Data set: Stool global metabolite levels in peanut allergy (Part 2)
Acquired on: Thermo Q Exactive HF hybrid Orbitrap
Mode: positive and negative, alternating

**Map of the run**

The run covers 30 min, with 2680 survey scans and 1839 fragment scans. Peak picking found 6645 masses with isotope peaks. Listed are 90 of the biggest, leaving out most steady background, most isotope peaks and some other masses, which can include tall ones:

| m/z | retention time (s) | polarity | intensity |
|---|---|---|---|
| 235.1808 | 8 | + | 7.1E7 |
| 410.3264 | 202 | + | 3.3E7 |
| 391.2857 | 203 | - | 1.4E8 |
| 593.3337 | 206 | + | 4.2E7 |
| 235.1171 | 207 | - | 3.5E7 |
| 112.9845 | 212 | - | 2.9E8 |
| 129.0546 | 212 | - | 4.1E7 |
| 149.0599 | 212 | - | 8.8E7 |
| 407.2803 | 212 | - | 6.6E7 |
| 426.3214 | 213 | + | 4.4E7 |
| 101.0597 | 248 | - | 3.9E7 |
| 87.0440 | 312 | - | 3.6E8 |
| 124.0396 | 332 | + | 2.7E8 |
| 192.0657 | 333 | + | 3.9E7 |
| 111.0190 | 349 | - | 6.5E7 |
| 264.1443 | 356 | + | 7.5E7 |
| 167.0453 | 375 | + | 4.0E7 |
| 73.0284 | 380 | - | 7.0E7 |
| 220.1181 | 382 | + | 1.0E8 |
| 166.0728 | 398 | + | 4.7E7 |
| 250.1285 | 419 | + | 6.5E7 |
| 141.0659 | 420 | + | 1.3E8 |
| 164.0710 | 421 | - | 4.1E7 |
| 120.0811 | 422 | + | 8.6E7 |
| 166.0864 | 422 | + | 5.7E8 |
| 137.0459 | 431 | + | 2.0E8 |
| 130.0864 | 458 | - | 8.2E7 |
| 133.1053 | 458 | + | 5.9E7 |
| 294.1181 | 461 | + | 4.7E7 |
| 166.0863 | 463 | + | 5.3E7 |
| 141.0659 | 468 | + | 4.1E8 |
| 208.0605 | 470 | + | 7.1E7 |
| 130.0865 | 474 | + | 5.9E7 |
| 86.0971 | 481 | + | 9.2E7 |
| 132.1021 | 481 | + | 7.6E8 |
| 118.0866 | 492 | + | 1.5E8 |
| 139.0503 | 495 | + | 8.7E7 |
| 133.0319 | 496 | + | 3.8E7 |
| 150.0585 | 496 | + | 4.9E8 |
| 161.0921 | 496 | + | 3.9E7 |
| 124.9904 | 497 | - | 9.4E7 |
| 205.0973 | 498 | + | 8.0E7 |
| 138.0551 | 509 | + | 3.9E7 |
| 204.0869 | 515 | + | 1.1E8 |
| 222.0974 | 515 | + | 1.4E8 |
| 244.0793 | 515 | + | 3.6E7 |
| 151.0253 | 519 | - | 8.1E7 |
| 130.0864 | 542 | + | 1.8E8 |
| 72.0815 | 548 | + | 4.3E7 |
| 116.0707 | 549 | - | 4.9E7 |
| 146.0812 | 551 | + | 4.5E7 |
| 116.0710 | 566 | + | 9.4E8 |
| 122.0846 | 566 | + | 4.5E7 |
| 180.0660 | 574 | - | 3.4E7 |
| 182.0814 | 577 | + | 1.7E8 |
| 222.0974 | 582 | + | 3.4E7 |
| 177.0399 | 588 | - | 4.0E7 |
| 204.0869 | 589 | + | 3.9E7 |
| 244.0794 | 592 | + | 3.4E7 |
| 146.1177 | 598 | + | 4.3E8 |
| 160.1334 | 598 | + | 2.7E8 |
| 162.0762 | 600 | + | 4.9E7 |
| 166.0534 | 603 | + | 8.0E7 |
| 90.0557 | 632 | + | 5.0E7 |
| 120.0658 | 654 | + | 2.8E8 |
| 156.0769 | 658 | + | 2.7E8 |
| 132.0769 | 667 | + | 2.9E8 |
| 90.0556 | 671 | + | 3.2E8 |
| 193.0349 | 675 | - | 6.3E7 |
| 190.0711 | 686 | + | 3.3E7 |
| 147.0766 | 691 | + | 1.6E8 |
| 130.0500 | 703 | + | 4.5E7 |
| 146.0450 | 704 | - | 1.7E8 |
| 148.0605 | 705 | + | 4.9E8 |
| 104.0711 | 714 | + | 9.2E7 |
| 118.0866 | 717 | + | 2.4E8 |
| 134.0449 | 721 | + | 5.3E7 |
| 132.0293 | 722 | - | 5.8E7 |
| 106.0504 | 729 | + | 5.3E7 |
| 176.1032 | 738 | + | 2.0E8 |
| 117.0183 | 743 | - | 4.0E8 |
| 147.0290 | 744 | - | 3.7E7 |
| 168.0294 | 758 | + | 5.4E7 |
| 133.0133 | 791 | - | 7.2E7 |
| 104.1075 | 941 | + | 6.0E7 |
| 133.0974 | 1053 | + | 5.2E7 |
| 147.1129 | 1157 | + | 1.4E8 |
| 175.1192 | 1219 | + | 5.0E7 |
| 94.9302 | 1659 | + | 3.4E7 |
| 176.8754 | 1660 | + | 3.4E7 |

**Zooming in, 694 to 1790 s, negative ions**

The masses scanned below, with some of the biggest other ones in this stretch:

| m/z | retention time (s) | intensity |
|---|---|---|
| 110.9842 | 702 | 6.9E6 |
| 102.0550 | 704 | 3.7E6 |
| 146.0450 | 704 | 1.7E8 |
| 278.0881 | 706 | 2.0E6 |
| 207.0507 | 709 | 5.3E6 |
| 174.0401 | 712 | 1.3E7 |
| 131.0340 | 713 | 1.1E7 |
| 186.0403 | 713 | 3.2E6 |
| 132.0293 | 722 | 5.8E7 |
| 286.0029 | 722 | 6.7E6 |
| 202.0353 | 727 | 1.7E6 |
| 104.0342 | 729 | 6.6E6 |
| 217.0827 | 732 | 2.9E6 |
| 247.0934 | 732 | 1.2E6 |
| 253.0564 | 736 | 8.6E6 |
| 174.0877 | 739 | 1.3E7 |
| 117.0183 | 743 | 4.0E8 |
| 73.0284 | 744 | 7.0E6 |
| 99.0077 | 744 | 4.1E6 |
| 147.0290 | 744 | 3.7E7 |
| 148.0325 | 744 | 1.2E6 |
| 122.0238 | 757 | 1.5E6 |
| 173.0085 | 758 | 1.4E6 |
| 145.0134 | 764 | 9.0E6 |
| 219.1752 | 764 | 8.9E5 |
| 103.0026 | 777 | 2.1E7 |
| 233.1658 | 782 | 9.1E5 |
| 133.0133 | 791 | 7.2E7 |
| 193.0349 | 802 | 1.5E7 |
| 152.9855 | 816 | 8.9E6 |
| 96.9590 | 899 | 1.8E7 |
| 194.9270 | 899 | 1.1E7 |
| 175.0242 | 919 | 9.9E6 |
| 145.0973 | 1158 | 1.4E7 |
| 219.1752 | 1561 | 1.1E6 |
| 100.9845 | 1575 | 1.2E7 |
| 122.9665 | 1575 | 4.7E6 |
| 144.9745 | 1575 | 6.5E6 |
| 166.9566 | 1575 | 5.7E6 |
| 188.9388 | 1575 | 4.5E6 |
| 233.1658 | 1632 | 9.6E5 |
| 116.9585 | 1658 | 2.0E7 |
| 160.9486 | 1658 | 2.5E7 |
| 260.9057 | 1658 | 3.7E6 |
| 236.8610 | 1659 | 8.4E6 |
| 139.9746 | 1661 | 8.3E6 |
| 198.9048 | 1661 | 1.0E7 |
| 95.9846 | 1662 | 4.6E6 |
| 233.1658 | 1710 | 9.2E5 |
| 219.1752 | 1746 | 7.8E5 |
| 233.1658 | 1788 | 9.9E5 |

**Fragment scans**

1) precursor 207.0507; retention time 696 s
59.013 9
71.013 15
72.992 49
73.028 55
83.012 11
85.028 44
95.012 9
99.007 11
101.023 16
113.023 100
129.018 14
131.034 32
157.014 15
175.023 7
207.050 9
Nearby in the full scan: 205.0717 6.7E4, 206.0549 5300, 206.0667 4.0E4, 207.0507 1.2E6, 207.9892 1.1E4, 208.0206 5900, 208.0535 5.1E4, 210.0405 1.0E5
Tentative composition C7H11O7-. This ion alone may not settle the call.

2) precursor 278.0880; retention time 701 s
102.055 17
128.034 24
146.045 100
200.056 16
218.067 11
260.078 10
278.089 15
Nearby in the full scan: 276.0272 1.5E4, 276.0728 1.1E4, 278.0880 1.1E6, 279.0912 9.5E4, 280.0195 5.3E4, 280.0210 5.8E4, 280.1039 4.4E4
Losses from the precursor: H2O to 260.078, C2H4O2 to 218.067, C5H8O4 to 146.045, C6H8O6 to 102.055.

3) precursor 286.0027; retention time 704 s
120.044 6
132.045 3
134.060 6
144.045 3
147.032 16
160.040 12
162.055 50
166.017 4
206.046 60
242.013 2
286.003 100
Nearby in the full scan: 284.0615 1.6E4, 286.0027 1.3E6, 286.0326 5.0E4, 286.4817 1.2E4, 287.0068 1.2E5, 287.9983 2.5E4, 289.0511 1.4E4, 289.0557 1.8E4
C10H8NO7S-; most likely C10H9NO7S as [M-H]-. No structure assigned. (p = 0.70).
Peak formulas, by exact mass:
  132.045 C8H6NO- (loss of C2H2O6S)
  134.060 C8H8NO- (loss of C2O6S)
  144.045 C9H6NO- (loss of CH2O6S)
  147.032 C8H5NO2-•
  160.040 C9H6NO2- (loss of CH2O5S)
  162.055 C9H8NO2- (loss of CO5S)
  206.046 C10H8NO4- (loss of SO3)
  242.013 C9H8NO5S- (loss of CO2)
  286.003 precursor
Structure candidates for C10H9NO7S [M-H]-, most likely first:
  O=C(O)CC1C(=O)Nc2ccc(OS(=O)(=O)O)cc21 (in silico), p=0.14
  other, p=0.86

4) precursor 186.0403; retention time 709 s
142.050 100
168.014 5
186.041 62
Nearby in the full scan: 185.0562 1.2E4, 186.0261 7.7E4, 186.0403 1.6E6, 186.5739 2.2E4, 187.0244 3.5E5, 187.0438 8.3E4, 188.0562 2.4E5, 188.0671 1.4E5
C7H8NO5-; most likely C7H9NO5 as [M-H]-. No structure assigned. This scan alone may not settle the call. (p = 0.89).
Peak formulas, by exact mass:
  142.050 C6H8NO3- (loss of CO2)
  186.041 precursor
Structure candidates for C7H9NO5 [M-H]-, most likely first:
  6-oxopiperidine-2,4-dicarboxylic acid, O=C1CC(C(=O)O)CC(C(=O)O)N1, p=0.17
  6-oxopiperidine-2,3-dicarboxylic acid, O=C1CCC(C(=O)O)C(C(=O)O)N1, p=0.06
  O=C(O)C(=O)C1CNC(C(=O)O)C1 (in silico), p=0.03
  other, p=0.74

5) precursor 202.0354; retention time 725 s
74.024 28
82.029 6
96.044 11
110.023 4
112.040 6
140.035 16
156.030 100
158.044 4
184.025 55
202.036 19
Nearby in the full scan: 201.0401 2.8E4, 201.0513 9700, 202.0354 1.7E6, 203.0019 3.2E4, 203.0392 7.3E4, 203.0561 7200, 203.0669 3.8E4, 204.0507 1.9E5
Losses from the precursor: H2O to 184.025, CH2O2 to 156.030.

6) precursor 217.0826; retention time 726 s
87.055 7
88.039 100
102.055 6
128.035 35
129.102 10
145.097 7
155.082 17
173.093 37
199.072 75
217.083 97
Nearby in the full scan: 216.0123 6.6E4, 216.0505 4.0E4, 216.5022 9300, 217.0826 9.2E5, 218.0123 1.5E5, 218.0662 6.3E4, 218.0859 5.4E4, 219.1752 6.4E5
Losses from the precursor: H2O to 199.072, CO2 to 173.093, C5H7NO3 to 88.039.

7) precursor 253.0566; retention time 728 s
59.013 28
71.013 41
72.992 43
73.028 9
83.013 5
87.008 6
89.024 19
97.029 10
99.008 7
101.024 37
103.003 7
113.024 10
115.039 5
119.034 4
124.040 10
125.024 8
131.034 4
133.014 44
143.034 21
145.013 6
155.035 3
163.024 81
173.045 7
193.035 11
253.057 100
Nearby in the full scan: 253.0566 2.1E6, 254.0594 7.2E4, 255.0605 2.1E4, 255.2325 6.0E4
Composition C8H13O9-; not identified further. This ion alone may not settle the call.

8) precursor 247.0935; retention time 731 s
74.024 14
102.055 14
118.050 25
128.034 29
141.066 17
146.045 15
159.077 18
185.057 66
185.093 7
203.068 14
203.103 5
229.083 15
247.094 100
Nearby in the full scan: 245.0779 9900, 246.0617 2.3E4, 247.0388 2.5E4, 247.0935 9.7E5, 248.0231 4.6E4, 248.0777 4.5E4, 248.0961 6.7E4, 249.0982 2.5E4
Tentatively Thr-Glu, CC(O)C(N)C(=O)NC(CCC(=O)O)C(=O)O or a related isomer (C9H16N2O6, [M-H]-). This scan alone may not settle the call. (p = 0.60).
Peak formulas, by exact mass:
  141.066 C6H9N2O2- (loss of C3H6O4)
  146.045 C5H8NO4- (loss of C4H7NO2)
  159.077 C6H11N2O3- (loss of C3H4O3)
  185.057 C7H9N2O4- (loss of C2H6O2)
  185.093 C8H13N2O3- (loss of CH2O3)
  203.068 C7H11N2O5- (loss of C2H4O)
  203.103 C8H15N2O4- (loss of CO2)
  229.083 C9H13N2O5- (loss of H2O)
  247.094 precursor

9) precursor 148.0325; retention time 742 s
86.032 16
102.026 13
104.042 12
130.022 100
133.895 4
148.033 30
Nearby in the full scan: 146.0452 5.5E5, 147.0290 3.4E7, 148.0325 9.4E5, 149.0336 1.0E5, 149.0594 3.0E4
Losses from the precursor: H2O to 130.022, CO2 to 104.042, CH2O2 to 102.026.

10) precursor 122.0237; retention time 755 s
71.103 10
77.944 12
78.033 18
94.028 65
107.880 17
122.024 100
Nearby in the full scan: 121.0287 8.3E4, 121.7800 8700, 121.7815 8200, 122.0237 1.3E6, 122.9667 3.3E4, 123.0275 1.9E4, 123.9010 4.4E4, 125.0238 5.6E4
Losses from the precursor: CO to 94.028, CO2 to 78.033.

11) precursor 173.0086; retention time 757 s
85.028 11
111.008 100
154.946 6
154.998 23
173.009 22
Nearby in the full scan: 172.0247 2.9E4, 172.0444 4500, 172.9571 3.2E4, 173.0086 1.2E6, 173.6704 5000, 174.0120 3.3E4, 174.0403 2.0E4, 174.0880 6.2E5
Tentative composition C6H5O6-. This ion alone may not settle the call.

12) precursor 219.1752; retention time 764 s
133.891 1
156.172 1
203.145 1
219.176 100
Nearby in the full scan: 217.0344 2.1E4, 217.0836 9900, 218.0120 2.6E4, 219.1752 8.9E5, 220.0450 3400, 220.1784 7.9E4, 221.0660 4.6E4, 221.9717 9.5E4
Tentative composition C15H23O-.

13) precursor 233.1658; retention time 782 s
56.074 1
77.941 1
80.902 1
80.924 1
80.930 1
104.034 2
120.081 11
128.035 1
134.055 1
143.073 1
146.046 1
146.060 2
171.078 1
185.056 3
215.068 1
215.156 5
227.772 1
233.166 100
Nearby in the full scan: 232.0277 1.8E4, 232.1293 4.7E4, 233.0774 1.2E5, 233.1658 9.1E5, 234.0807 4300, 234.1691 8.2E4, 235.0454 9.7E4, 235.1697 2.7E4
Losses from the precursor: H2O to 215.156.

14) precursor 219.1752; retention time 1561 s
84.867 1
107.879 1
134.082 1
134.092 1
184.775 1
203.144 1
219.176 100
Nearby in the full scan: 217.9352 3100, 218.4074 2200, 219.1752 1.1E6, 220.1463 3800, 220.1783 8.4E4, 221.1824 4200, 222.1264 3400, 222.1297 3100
Tentative composition C15H23O-.

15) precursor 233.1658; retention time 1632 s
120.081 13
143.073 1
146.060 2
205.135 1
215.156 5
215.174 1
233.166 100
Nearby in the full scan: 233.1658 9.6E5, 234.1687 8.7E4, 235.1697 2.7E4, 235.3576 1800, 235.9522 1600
C14H21N2O-; most likely C14H22N2O as [M-H]-. No structure assigned.

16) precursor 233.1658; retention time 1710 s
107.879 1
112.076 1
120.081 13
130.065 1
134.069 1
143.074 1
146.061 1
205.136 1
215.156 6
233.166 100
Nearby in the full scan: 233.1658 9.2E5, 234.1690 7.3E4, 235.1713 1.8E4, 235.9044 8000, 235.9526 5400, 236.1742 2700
C14H21N2O-; most likely C14H22N2O as [M-H]-. No structure assigned.

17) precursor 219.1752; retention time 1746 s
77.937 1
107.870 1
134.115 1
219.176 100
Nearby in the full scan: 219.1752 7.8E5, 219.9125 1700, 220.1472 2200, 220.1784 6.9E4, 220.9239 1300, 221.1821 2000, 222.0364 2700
Tentative composition C15H23O-.

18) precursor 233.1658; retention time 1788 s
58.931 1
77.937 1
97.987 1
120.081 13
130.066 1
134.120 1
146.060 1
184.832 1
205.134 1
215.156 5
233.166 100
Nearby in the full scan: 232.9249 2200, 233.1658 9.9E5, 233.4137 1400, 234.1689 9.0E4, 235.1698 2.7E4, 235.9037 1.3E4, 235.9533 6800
C14H21N2O-; most likely C14H22N2O as [M-H]-. No structure assigned.

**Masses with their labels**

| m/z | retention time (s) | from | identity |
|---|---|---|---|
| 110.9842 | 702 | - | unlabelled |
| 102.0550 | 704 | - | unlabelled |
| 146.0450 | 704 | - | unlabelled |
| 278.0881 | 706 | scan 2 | unlabelled |
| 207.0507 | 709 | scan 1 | tentatively C7H11O7- |
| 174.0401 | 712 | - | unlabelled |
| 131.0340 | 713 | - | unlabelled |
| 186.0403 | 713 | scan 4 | probably C7H9NO5 [M-H]- |
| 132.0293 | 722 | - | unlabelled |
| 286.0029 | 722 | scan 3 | probably C10H9NO7S [M-H]- |
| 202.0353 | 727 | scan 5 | unlabelled |
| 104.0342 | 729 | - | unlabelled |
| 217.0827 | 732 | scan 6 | unlabelled |
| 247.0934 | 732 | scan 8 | tentatively Thr-Glu or an isomer, C9H16N2O6 [M-H]- |
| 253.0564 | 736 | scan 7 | probably C8H13O9- |
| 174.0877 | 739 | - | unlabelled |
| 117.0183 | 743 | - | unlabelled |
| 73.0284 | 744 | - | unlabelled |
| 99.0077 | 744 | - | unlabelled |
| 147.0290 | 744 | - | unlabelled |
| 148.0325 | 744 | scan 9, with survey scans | probably an isotope peak of 147.0290 |
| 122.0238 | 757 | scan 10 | unlabelled |
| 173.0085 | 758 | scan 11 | tentatively C6H5O6- |
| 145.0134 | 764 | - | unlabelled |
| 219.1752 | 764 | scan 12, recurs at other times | tentatively C15H23O- (perhaps background, or a peak's tail) |
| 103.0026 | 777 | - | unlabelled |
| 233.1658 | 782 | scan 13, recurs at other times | unlabelled (perhaps background, or a peak's tail) |
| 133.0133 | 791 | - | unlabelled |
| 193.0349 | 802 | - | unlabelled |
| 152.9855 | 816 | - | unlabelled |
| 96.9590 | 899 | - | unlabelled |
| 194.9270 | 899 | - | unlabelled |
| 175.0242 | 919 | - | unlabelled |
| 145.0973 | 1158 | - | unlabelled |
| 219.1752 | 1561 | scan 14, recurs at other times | tentatively C15H23O- (perhaps background, or a peak's tail) |
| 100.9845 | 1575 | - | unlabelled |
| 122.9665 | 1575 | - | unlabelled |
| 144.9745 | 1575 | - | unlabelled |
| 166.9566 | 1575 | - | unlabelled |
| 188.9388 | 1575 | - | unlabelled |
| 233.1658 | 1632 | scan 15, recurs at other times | probably C14H22N2O [M-H]- (perhaps background, or a peak's tail) |
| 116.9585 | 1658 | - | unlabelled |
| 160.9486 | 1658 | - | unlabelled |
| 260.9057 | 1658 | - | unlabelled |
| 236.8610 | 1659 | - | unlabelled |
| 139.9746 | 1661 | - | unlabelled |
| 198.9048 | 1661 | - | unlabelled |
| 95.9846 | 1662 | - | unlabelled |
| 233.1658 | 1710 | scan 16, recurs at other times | probably C14H22N2O [M-H]- (perhaps background, or a peak's tail) |
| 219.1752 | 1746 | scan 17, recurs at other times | tentatively C15H23O- (perhaps background, or a peak's tail) |
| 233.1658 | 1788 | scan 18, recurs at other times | probably C14H22N2O [M-H]- (perhaps background, or a peak's tail) |